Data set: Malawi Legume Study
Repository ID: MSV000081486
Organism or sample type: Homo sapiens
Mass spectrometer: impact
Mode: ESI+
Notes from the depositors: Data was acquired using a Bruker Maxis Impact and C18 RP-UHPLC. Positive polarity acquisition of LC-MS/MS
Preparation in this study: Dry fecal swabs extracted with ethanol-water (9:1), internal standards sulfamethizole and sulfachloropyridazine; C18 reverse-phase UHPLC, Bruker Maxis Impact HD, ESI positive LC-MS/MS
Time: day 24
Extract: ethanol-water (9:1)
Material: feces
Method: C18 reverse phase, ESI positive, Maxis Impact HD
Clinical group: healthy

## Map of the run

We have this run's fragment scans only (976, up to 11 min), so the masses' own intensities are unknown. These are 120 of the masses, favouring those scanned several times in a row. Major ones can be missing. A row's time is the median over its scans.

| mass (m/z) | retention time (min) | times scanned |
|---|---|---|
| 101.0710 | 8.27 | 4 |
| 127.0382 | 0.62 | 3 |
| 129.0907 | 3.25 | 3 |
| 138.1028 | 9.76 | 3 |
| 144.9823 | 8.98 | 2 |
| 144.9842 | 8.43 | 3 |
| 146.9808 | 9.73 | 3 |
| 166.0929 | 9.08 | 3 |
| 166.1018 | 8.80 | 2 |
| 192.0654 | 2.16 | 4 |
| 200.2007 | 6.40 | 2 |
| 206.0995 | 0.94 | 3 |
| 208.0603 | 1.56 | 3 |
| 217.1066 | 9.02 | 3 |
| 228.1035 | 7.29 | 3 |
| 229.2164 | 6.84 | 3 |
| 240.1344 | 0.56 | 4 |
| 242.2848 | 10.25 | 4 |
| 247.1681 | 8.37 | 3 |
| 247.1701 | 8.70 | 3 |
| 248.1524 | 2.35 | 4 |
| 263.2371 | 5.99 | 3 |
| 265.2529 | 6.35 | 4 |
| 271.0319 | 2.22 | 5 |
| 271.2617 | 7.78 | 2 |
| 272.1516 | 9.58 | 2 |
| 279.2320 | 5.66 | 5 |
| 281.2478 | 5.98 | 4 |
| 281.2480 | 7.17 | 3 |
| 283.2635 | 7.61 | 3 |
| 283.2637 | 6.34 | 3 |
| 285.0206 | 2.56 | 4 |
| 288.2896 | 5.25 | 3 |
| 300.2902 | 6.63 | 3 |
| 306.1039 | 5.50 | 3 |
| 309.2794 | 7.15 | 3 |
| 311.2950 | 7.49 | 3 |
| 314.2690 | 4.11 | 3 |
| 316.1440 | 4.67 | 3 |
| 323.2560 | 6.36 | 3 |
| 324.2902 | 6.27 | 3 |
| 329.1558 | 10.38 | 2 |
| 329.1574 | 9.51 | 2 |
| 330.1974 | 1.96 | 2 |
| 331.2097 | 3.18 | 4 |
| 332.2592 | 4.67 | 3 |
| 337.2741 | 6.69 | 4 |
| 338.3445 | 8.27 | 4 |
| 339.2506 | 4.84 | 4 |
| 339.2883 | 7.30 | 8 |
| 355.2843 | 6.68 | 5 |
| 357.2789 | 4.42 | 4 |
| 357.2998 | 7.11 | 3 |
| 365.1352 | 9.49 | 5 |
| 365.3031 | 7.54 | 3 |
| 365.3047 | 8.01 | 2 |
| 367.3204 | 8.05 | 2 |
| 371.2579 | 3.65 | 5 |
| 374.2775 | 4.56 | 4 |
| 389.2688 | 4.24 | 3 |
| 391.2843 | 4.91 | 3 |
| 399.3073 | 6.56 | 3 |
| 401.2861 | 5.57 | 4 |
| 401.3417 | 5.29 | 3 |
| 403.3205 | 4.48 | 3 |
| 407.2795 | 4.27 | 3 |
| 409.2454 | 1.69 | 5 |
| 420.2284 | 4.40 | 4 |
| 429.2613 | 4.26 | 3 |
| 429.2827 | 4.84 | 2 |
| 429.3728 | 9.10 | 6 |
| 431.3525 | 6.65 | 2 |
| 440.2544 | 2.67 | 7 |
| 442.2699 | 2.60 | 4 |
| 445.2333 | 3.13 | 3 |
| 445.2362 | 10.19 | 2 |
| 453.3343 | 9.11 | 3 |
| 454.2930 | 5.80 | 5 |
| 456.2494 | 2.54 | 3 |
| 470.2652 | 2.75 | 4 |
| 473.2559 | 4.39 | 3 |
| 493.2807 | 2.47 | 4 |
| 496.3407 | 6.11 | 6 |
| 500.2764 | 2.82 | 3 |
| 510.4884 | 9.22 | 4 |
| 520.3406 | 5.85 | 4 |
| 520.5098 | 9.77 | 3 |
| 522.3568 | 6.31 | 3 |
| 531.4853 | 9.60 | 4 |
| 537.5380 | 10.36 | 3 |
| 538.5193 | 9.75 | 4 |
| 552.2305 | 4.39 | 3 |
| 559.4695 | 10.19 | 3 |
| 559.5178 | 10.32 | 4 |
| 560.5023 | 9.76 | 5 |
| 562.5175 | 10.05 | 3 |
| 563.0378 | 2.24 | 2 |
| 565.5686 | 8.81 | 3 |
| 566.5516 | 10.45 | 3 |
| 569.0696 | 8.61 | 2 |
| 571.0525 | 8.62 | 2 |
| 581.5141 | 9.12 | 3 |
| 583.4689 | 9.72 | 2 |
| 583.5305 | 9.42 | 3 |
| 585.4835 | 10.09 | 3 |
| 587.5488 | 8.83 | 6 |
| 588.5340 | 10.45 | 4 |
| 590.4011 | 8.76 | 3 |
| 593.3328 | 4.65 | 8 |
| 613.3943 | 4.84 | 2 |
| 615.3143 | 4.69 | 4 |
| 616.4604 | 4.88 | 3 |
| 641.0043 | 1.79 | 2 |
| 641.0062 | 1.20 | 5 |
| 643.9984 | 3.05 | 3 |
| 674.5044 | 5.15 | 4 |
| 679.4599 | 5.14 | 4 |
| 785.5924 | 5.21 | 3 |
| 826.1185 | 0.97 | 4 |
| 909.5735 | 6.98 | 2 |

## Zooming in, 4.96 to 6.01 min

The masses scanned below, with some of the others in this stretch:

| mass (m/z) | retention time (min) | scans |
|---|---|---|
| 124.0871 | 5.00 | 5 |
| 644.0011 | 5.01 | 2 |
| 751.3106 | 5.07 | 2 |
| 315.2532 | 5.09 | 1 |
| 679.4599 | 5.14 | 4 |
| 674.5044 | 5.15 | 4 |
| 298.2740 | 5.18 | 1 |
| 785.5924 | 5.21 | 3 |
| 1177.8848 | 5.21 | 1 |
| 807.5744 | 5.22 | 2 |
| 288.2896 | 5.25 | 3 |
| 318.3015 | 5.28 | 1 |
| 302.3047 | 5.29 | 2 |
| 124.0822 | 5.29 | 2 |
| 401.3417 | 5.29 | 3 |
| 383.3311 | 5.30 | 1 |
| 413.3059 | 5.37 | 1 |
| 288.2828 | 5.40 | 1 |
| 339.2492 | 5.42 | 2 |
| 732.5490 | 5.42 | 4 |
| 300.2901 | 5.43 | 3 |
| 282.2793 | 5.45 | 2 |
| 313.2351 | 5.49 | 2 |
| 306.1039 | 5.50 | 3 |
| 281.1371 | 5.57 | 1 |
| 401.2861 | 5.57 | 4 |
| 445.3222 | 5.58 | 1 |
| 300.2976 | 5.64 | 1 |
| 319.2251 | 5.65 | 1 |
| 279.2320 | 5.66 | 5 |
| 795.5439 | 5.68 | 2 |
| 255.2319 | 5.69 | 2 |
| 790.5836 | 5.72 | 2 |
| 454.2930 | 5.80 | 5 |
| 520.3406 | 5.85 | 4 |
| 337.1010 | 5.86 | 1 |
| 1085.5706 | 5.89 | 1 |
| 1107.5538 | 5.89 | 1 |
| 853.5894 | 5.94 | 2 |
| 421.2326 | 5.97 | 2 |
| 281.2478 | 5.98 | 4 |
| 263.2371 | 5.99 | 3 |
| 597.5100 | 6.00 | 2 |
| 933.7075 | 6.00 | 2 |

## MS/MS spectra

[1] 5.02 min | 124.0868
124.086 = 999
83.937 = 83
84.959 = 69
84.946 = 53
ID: Ion C6H10N3+, likely [M+H]+ of C6H9N3; structure open.

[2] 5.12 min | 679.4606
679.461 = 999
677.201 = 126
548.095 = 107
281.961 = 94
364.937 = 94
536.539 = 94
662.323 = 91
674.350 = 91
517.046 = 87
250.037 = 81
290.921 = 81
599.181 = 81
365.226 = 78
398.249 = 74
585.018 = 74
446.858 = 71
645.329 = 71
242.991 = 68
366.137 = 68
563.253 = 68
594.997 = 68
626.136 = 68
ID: Tentative composition C33H68NaO12+. This ion alone may not settle the call.

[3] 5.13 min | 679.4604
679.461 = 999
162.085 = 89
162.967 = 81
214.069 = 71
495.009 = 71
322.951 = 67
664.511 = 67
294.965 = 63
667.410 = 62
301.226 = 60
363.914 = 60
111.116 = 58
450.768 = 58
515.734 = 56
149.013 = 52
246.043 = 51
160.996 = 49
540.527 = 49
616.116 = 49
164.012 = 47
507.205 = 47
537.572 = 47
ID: Tentative composition C33H68NaO12+. This ion alone may not settle the call.

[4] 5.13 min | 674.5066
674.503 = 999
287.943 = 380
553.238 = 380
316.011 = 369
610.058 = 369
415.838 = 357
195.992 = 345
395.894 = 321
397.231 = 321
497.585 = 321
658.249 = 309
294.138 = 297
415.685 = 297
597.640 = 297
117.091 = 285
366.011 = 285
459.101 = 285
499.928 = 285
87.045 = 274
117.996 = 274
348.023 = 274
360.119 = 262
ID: Tentative composition C33H72NO12+. A better scan would help confirm this. Some main peaks are unassigned, so the spectrum may be mixed.

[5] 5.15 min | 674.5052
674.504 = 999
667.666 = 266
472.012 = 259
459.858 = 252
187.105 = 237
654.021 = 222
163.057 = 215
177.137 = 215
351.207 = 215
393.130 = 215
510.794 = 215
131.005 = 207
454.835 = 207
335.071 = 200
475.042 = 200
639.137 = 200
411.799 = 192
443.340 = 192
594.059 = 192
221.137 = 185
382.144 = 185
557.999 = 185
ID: Tentative composition C33H72NO12+. A better scan would help confirm this. Some main peaks are unassigned, so the spectrum may be mixed.

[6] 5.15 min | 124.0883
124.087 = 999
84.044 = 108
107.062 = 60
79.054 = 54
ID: Ion C6H10N3+, likely [M+H]+ of C6H9N3; structure open.

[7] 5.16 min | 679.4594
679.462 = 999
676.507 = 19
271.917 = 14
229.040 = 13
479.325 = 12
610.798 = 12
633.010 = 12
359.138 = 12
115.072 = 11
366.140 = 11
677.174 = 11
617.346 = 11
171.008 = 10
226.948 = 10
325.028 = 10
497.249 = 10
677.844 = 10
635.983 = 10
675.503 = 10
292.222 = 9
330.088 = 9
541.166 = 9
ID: Tentative composition C33H68NaO12+. This ion alone may not settle the call.

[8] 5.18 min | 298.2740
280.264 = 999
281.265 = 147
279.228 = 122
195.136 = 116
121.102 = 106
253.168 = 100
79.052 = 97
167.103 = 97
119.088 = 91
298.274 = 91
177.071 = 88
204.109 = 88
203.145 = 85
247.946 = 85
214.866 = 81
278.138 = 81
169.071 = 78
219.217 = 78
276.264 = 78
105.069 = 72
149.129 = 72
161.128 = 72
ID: Ion formula C18H36NO2+; adduct and structure open. Confidence 0.99.
Peak formulas, by exact mass: 121.102 = C9H13+; 280.264 = C18H34NO+ (H2O lost); 298.274 = C18H36NO2+ precursor

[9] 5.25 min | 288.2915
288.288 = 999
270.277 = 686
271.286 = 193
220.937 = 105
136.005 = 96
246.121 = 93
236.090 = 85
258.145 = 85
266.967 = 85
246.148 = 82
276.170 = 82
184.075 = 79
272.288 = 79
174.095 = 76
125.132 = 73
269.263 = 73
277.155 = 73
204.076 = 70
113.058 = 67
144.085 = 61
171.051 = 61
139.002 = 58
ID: Tentative composition C17H38NO2+.

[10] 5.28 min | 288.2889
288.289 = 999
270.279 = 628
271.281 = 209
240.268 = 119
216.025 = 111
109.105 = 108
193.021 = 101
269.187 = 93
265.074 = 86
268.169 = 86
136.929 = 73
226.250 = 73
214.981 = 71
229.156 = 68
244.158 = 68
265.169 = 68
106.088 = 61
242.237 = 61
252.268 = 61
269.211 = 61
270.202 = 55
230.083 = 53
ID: Tentative composition C17H38NO2+.

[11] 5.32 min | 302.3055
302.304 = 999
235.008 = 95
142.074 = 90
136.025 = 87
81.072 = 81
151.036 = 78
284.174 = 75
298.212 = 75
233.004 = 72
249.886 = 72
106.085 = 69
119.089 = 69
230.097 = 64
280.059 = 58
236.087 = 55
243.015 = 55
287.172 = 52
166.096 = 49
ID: Tentative composition C18H40NO2+.

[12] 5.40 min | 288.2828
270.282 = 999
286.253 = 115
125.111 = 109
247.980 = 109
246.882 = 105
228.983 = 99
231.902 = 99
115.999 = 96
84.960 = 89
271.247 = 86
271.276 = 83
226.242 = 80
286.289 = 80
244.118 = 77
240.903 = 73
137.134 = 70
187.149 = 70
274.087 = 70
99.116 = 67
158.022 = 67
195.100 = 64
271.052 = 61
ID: No confident match or formula.

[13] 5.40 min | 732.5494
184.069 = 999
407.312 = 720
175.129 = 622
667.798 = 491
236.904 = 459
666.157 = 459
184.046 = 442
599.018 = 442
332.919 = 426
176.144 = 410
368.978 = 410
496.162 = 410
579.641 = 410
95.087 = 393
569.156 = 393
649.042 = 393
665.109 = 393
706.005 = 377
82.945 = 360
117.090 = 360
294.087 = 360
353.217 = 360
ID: Tentative composition C36H78NO13+. A better scan would help confirm this. Some main peaks are unassigned, so the spectrum may be mixed.

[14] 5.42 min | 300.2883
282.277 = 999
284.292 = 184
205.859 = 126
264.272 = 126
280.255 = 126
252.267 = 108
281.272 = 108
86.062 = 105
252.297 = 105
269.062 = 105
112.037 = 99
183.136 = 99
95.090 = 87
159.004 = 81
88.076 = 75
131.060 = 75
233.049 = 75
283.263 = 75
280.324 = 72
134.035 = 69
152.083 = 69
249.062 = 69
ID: Ion formula C18H38NO2+; adduct and structure open.

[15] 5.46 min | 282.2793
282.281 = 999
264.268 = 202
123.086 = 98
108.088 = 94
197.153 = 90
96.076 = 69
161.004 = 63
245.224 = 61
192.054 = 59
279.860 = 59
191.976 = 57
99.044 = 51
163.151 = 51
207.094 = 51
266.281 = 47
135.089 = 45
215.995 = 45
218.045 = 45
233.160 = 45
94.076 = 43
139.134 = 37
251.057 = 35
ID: Tentative composition C18H36NO+.

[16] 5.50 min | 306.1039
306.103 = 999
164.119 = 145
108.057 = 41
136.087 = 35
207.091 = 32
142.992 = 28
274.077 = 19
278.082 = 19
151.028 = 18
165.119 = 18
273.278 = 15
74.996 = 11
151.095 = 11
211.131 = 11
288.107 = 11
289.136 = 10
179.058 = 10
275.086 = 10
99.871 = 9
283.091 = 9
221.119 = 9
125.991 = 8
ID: [M+H]+ of C11H20N3O3PS, probably CCN(CC)c1nc(C)cc(OP(=S)(OC)OC)n1. Confidence 0.82.
Peak formulas, by exact mass: 136.087 = C7H10N3+ (C4H11O3PS lost); 151.028 = C3H8N2O3P+ (C8H13NS lost); 179.058 = C5H12N2O3P+ (C6H9NS lost); 306.103 = C11H21N3O3PS+ precursor
Ranked candidates for C11H20N3O3PS [M+H]+: CCN(CC)c1nc(C)cc(OP(=S)(OC)OC)n1 0.82; CCN(CC)c1ncc(C)c(OP(=S)(OC)OC)n1 0.03; none of these 0.15

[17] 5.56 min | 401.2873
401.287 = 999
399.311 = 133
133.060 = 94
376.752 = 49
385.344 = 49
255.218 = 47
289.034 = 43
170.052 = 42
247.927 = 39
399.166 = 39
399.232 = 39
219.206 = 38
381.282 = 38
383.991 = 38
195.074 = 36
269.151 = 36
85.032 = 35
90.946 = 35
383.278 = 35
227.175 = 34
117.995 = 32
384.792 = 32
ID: Losses from the precursor: H2O to 383.278, HF to 381.282.

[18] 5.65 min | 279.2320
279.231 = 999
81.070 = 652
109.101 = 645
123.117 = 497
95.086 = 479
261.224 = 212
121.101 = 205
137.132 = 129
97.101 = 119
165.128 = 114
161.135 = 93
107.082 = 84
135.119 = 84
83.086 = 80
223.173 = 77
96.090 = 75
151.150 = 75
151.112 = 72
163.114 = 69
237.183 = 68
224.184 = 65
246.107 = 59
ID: Probably FA 18:3, C18H30O2, as [M+H]+. Confidence 0.79.
Peak formulas, by exact mass: 81.070 = C6H9+ (C12H22O2 lost); 83.086 = C6H11+ (C12H20O2 lost); 95.086 = C7H11+ (C11H20O2 lost); 97.101 = C7H13+ (C11H18O2 lost); 109.101 = C8H13+ (C10H18O2 lost); 121.101 = C9H13+ (C9H18O2 lost); 123.117 = C9H15+ (C9H16O2 lost); 137.132 = C10H17+ (C8H14O2 lost); 151.112 = C10H15O+ (C8H16O lost); 165.128 = C11H17O+ (C7H14O lost); 279.231 = C18H31O2+ precursor

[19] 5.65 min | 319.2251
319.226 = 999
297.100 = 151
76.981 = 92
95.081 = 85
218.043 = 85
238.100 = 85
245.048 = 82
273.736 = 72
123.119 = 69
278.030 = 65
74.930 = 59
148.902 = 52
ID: Tentative composition C20H31O3+. A better scan would help confirm this.

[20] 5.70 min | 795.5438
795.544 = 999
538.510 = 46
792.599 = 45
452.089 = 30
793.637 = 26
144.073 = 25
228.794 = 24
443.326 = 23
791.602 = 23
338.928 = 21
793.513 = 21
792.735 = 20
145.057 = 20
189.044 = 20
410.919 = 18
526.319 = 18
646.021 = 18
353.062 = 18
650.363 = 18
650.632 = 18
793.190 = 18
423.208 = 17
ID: Tentative composition C39H80NaO14+. This ion alone may not settle the call.

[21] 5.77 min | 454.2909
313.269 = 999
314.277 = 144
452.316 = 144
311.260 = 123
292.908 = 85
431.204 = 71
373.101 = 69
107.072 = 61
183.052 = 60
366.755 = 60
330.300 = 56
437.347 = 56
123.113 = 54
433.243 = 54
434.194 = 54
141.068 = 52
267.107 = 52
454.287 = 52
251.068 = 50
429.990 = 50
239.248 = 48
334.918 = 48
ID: Tentative composition C21H45NO7P+.

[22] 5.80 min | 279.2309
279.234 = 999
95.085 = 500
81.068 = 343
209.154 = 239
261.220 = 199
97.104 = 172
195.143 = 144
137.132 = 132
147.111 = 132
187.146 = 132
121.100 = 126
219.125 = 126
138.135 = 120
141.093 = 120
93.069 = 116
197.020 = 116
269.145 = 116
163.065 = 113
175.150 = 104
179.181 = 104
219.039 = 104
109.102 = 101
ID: Tentative composition C18H31O2+.

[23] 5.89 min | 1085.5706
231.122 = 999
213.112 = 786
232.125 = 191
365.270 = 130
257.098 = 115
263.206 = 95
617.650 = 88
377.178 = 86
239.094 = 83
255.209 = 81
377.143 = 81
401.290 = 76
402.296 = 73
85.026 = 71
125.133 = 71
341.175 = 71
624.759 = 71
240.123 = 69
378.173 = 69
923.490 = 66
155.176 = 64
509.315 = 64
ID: Ion C51H89O24+, likely [M+H]+ of C51H88O24; structure open. A better scan would help confirm this. Confidence 0.87.
Peak formulas, by exact mass: 125.133 = C9H17+; 213.112 = C11H17O4+; 231.122 = C11H19O5+; 255.209 = C19H27+; 257.098 = C19H13O+; 341.175 = C21H25O4+; 365.270 = C22H37O4+; 377.143 = C16H25O10+; 377.178 = C24H25O4+; 401.290 = C22H41O6+; 509.315 = C28H45O8+; 923.490 = C44H75O20+ (C7H14O4 lost)

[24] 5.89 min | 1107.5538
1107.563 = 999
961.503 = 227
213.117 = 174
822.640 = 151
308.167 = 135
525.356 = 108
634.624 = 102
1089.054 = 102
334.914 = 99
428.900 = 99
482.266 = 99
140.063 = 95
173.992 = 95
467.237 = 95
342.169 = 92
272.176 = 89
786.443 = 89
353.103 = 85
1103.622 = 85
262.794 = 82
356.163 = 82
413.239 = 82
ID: Elutes with scan 23, and together they fit one molecule, C51H88O24, as [M+H]+ there and [M+Na]+ here. Without that clue: Tentative composition C53H87O24+. A better scan would help confirm this. Confidence 0.76.
Peak formulas, by exact mass: 353.103 = C20H17O6+; 413.239 = C18H37O10+; 467.237 = C35H31O+; 961.503 = C47H77O20+ (C6H10O4 lost); 1107.563 = C53H87O24+ precursor
Ranked candidates for C53H86O24 [M+H]+: CC1OC(OC2C(O)C3(CO)C(O)CC4(C)C(=CCC5C6(C)CCC(OC7OC(C(=O)O)C(O)C(OC8OC(CO)C(O)C8O)C7OC7OC(CO)C(O)C(O)C7O)C(C)(C)C6CCC54C)C3CC2(C)C)C(O)C(O)C1O 0.06; CC1OC(OC2C(OC3C(O)C(C(=O)O)OC(OC4CCC5(C)C(CCC6(C)C5CC=C5C7CC(C)(C)C(O)C(O)C7(CO)C(O)CC56C)C4(C)C)C3OC3OC(CO)C(O)C(O)C3O)OCC(O)C2O)C(O)C(O)C1O 0.06; none of these 0.88

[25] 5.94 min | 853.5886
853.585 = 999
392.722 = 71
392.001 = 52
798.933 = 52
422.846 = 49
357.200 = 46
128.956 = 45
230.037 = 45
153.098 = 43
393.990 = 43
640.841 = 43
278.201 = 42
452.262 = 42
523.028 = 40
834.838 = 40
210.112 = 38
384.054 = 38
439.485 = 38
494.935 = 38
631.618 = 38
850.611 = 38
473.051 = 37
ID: Ion formula C42H86NaO15+; adduct and structure open. This ion alone may not settle the call.

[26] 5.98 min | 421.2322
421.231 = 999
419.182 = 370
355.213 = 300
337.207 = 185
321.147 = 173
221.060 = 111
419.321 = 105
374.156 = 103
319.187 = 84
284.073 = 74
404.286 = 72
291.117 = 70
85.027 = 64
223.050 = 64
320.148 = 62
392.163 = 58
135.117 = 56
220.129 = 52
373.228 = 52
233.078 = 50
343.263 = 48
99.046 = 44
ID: Tentative composition C18H39NaO7P+. Some main peaks are unassigned, so the spectrum may be mixed.

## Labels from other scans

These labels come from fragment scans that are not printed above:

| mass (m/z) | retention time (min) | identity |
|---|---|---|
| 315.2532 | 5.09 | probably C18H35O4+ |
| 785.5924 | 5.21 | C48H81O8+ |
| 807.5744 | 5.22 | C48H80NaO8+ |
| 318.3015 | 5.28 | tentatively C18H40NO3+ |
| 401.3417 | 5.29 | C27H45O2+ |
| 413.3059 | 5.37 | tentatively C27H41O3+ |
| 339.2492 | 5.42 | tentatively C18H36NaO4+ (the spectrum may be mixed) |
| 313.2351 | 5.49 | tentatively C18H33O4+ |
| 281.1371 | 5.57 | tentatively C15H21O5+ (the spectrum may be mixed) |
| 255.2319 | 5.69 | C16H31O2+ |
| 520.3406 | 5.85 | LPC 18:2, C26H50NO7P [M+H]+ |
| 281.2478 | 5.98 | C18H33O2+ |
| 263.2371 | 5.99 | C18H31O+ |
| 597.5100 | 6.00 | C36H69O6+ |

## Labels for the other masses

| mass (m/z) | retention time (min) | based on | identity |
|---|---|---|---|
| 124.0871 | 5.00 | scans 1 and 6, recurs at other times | probably C6H9N3 [M+H]+ (perhaps background, or a peak's tail) |
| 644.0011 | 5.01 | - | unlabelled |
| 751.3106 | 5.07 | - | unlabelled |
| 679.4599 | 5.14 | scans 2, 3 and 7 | tentatively C33H68NaO12+ |
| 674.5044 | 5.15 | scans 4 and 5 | tentatively C33H72NO12+ (the spectrum may be mixed) |
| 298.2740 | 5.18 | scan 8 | C18H36NO2+ |
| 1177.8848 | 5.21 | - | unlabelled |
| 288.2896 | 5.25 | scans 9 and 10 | tentatively C17H38NO2+ |
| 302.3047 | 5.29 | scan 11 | tentatively C18H40NO2+ |
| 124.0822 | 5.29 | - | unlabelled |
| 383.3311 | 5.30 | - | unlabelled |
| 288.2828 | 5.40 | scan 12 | unlabelled |
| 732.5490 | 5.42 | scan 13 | tentatively C36H78NO13+ (the spectrum may be mixed) |
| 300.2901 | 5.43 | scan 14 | probably C18H38NO2+ |
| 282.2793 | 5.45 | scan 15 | tentatively C18H36NO+ |
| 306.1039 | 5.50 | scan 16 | likely CCN(CC)c1nc(C)cc(OP(=S)(OC)OC)n1, C11H20N3O3PS [M+H]+ |
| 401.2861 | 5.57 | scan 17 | unlabelled |
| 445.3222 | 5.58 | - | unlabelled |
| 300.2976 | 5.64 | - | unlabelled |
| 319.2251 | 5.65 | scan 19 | tentatively C20H31O3+ |
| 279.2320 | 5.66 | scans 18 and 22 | likely FA 18:3, C18H30O2 [M+H]+ |
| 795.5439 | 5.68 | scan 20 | tentatively C39H80NaO14+ |
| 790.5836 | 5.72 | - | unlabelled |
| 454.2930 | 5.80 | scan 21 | tentatively C21H45NO7P+ |
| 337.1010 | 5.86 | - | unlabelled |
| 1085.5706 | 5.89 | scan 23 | probably C51H88O24 [M+H]+ |
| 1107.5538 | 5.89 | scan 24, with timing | tentatively C53H87O24+, though it may just be [M+Na]+ of the molecule that gives 1085.5706 (C51H88O24) |
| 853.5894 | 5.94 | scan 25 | probably C42H86NaO15+ |
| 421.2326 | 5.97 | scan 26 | tentatively C18H39NaO7P+ (the spectrum may be mixed) |
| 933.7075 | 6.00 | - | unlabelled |